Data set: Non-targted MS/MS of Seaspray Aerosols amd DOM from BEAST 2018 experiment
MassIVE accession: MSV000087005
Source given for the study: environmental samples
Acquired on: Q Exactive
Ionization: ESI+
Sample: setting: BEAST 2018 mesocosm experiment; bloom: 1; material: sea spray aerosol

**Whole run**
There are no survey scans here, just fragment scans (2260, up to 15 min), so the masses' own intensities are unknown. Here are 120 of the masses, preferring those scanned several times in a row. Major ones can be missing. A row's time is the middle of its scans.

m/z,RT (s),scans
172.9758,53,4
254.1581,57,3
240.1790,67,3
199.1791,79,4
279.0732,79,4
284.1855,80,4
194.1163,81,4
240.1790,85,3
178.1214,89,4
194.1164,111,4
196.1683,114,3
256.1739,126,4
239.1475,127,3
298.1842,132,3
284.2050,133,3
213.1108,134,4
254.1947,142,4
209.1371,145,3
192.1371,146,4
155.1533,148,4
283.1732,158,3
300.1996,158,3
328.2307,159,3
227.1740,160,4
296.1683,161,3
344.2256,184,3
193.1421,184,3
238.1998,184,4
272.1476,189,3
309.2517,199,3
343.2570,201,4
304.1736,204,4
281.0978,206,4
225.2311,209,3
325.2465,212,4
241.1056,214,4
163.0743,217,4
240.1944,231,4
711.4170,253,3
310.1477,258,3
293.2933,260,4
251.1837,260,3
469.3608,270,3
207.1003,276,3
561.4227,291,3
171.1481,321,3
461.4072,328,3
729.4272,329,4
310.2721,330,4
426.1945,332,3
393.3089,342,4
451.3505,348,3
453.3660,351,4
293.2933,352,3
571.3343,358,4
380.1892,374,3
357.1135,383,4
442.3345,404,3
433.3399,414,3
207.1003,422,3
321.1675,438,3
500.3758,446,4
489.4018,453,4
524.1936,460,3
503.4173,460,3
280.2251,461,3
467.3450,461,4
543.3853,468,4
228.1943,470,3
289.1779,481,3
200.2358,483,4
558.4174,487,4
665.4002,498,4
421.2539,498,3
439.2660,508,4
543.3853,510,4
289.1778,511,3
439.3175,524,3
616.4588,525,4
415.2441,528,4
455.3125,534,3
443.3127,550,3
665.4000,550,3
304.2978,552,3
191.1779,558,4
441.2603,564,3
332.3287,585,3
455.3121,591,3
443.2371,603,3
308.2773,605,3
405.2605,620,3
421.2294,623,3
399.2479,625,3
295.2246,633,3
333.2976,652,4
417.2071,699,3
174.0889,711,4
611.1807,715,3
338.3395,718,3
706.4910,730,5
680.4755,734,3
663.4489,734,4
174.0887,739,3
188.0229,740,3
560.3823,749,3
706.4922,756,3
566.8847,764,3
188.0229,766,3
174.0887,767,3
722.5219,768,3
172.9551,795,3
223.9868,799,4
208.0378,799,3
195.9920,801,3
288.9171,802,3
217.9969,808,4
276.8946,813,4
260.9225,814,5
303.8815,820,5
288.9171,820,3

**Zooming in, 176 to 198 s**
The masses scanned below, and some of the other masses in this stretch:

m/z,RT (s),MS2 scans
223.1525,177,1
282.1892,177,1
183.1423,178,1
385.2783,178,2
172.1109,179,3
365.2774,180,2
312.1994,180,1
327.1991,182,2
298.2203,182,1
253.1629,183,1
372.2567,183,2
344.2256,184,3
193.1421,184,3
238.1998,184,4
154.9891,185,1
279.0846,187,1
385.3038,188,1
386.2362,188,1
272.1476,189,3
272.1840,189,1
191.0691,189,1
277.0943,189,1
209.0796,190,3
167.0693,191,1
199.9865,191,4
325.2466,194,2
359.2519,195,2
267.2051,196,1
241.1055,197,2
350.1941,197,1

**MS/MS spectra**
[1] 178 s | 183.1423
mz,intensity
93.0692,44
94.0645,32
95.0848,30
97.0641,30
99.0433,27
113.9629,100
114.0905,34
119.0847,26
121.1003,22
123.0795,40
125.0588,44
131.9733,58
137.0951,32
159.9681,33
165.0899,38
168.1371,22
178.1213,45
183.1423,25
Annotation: Not annotated.

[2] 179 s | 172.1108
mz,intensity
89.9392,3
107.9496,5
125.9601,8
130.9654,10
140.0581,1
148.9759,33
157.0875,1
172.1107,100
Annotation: Reads as inorganic or metal-containing ion. Estimated probability 0.80.

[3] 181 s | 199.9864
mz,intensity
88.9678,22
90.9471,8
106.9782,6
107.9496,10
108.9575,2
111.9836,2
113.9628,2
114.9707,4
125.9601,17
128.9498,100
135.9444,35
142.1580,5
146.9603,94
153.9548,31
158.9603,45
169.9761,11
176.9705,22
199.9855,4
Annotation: Reads as inorganic or metal-containing ion. Estimated probability 0.80.

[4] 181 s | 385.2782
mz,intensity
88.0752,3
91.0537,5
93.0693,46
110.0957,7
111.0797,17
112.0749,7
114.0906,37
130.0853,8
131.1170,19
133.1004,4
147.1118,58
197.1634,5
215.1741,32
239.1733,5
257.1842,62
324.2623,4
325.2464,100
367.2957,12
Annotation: Likely formula C19H36N4O4 ([M+H]+, ion C19H37N4O4+). Estimated probability 0.83.

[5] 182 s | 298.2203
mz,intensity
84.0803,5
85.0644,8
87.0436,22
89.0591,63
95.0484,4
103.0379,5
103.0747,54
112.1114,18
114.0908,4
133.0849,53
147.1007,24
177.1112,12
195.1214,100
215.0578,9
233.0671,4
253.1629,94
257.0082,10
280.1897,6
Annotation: Precursor loses C2H7N to 253.1629. Tentative composition C13H32NO6+. Estimated probability 0.61.

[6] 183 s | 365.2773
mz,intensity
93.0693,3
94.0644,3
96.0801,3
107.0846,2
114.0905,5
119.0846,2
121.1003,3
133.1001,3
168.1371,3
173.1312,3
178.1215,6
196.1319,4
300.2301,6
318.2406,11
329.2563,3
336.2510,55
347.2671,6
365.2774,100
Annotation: Likely formula C21H36N2O3 ([M+H]+, ion C21H37N2O3+). Estimated probability 0.88.

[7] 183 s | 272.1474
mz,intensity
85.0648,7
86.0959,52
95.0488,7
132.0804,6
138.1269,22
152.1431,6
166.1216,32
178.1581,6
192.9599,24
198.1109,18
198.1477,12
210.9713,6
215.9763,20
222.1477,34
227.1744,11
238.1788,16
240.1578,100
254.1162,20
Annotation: Precursor loses C2H2O3 to 198.1477. Fragments with one fitting formula: 166.1216 C10H16NO+, 138.1269 C9H16N+, 95.0488 C6H7O+, 86.0959 C5H12N+. Candidate ion formulas, none certain: C13H22NO5+ 0.67.

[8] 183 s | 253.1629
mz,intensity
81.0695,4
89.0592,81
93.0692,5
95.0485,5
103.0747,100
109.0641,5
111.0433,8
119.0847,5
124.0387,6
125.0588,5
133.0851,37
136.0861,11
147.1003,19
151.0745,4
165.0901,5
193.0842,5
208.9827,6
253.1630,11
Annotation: [M+H]+ of C11H24O6, probably 2,5,8,11,14-Pentaoxahexadecan-16-ol, COCCOCCOCCOCCOCCO. Estimated probability 0.79.
Ranked candidates for C11H24O6 [M+H]+: 2,5,8,11,14-Pentaoxahexadecan-16-ol, COCCOCCOCCOCCOCCO 0.79; none of these 0.21

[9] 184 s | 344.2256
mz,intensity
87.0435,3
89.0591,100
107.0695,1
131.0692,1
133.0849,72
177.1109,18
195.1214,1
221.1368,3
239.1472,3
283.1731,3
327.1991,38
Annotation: [M+NH4]+ of C14H30O8: heptaethylene glycol, OCCOCCOCCOCCOCCOCCOCCO. Estimated probability 0.96. Likely class: Organooxygen compounds.
Ranked candidates for C14H30O8 [M+NH4]+: heptaethylene glycol, OCCOCCOCCOCCOCCOCCOCCO 0.96; none of these 0.04

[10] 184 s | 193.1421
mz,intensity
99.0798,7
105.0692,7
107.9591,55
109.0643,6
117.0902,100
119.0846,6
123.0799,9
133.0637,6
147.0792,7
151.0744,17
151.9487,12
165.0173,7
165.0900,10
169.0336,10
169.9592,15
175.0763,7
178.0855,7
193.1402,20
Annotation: Likely formula C9H20O4 ([M+H]+, ion C9H21O4+).

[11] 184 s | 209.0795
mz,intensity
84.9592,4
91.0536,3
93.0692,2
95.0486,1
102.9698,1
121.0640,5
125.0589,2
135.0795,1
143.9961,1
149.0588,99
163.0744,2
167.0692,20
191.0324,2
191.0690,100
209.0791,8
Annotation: The ion is C11H13O4+. Estimated probability 1.00.

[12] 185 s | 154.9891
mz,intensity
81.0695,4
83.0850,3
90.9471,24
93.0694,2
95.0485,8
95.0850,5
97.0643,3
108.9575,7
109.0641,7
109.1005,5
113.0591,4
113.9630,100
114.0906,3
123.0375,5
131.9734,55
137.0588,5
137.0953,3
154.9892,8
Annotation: Likely iron adduct ion: FeC4H7N2O+. Estimated probability 0.92.

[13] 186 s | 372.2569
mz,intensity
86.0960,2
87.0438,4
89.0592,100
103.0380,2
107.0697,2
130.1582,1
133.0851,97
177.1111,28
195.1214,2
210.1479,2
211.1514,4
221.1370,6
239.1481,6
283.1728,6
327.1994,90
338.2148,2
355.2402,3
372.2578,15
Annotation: Likely formula C16H34O8 ([M+NH4]+, ion C16H38NO8+). Estimated probability 0.95. Likely class: Organooxygen compounds.
Ranked candidates for C16H34O8 [M+NH4]+: CCOCCOCCOCCOCCOCCOCCOCCO 0.20; none of these 0.80

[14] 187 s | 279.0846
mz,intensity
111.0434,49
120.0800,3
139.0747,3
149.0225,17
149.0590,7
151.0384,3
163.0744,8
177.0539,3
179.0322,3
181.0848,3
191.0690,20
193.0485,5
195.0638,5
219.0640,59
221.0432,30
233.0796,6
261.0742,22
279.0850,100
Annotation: Likely formula C14H14O6 ([M+H]+, ion C14H15O6+). Estimated probability 0.95.

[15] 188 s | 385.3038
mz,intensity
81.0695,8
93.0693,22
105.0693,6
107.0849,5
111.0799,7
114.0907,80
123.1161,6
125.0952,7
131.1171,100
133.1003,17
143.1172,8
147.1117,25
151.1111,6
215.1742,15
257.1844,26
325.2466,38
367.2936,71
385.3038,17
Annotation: Likely formula C21H40N2O4 ([M+H]+, ion C21H41N2O4+). Estimated probability 0.85.

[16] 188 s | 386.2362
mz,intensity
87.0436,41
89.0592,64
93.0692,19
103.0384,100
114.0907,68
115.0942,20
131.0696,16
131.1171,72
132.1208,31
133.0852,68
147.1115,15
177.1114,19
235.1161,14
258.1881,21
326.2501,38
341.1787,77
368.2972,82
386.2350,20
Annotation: Precursor loses C2H7N to 341.1787. The ion is C16H36NO9+. A better scan would help confirm this. Estimated probability 0.95.

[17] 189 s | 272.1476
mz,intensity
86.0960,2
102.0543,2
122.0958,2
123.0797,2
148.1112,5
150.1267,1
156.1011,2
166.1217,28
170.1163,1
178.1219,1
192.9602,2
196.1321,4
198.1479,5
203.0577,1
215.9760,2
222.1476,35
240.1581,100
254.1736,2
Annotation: Formula only (level 4): ion C13H22NO5+; adduct uncertain.

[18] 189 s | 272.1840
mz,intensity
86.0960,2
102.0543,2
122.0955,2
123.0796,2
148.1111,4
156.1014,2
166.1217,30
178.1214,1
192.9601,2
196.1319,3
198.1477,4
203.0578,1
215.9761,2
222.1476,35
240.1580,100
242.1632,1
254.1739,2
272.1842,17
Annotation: Likely formula C14H25NO4 ([M+H]+, ion C14H26NO4+). Estimated probability 0.87.

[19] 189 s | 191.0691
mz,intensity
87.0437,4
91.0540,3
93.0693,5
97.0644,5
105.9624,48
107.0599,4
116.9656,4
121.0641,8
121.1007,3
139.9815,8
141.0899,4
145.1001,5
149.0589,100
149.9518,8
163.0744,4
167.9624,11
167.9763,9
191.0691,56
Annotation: The ion is C11H11O3+. Estimated probability 0.95.

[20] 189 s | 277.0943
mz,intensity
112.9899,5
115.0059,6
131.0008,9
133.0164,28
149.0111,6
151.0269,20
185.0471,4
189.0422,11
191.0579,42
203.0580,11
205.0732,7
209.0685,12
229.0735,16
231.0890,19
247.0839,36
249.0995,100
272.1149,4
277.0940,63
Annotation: Likely calcium adduct ion: CaC10H21O6+. Estimated probability 0.95.

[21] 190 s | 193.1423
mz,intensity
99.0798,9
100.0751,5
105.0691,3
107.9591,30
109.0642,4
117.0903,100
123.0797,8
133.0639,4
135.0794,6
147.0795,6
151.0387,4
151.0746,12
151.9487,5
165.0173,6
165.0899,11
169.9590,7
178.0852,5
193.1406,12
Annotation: Likely formula C9H20O4 ([M+H]+, ion C9H21O4+). Estimated probability 0.92.

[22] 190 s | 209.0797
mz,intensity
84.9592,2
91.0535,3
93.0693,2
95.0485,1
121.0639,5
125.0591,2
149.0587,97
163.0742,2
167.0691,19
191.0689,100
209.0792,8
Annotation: The ion is C11H13O4+. Estimated probability 1.00.

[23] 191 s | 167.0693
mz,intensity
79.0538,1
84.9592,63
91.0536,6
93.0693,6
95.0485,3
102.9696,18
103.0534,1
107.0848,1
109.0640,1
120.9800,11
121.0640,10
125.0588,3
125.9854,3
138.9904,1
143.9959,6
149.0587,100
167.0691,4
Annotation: Paeonol, COc1ccc(C(C)=O)c(O)c1 or a close isomer (C9H10O3, [M+H]+). Estimated probability 0.96. Likely class: Organooxygen compounds.
Ranked candidates for C9H10O3 [M+H]+: Paeonol, COc1ccc(C(C)=O)c(O)c1 0.40; 2'-Hydroxy-5'-methoxyacetophenone, COc1ccc(O)c(C(C)=O)c1 0.05; COc1cccc(O)c1C(C)=O 0.03; none of these 0.52

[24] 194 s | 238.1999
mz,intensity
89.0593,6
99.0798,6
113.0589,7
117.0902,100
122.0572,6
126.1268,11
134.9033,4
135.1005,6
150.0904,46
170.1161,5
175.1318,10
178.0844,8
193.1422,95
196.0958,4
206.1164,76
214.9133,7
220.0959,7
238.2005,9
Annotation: Precursor loses C2H7N to 193.1422. Tentative composition C11H28NO4+. This spectrum alone may not be enough to confirm it. Estimated probability 0.66.

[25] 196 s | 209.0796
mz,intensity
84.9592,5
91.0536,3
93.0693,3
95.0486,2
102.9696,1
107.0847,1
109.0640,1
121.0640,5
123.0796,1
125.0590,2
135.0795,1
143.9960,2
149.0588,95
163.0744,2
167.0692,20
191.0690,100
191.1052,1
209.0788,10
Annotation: The ion is C11H13O4+. Estimated probability 1.00.

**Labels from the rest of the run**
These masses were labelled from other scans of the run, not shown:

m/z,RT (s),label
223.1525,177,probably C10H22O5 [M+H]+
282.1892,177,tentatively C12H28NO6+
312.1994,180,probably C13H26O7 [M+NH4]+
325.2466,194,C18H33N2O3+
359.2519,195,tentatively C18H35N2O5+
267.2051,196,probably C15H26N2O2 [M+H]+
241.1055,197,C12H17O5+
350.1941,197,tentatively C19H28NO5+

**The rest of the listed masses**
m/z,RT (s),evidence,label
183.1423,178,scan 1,not assigned
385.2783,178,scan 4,probably C19H36N4O4 [M+H]+
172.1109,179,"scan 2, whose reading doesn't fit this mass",not assigned
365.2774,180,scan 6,probably C21H36N2O3 [M+H]+
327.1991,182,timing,"probably [M+H]+ of the molecule that gives 344.2256 (heptaethylene glycol), usually a lab contaminant"
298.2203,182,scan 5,tentatively C13H32NO6+
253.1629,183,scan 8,"likely 2,5,8,11,14-Pentaoxahexadecan-16-ol, C11H24O6 [M+H]+, usually a lab contaminant"
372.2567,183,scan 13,"probably C16H34O8 [M+NH4]+, in a PEG-type series, so probably a contaminant"
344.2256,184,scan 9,"heptaethylene glycol, C14H30O8 [M+NH4]+, usually a lab contaminant"
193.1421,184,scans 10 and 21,probably C9H20O4 [M+H]+
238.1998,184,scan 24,tentatively C11H28NO4+
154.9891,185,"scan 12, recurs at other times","probably an iron adduct ion (perhaps background, or a peak's tail)"
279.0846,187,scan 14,probably C14H14O6 [M+H]+
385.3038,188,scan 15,probably C21H40N2O4 [M+H]+
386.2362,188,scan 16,probably C16H36NO9+
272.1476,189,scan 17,C13H22NO5+
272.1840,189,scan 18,probably C14H25NO4 [M+H]+
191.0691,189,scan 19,C11H11O3+
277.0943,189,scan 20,probably a calcium adduct ion
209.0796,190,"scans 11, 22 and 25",C11H13O4+
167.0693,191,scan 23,"Paeonol or an isomer, C9H10O3 [M+H]+"
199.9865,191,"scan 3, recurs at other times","probably an inorganic or metal-containing ion (perhaps background, or a peak's tail)"

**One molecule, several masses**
- At 184 s, 2 masses probably come from one molecule, heptaethylene glycol (C14H30O8), usually a lab contaminant: 344.2256 [M+NH4]+ and 327.1991 [M+H]+.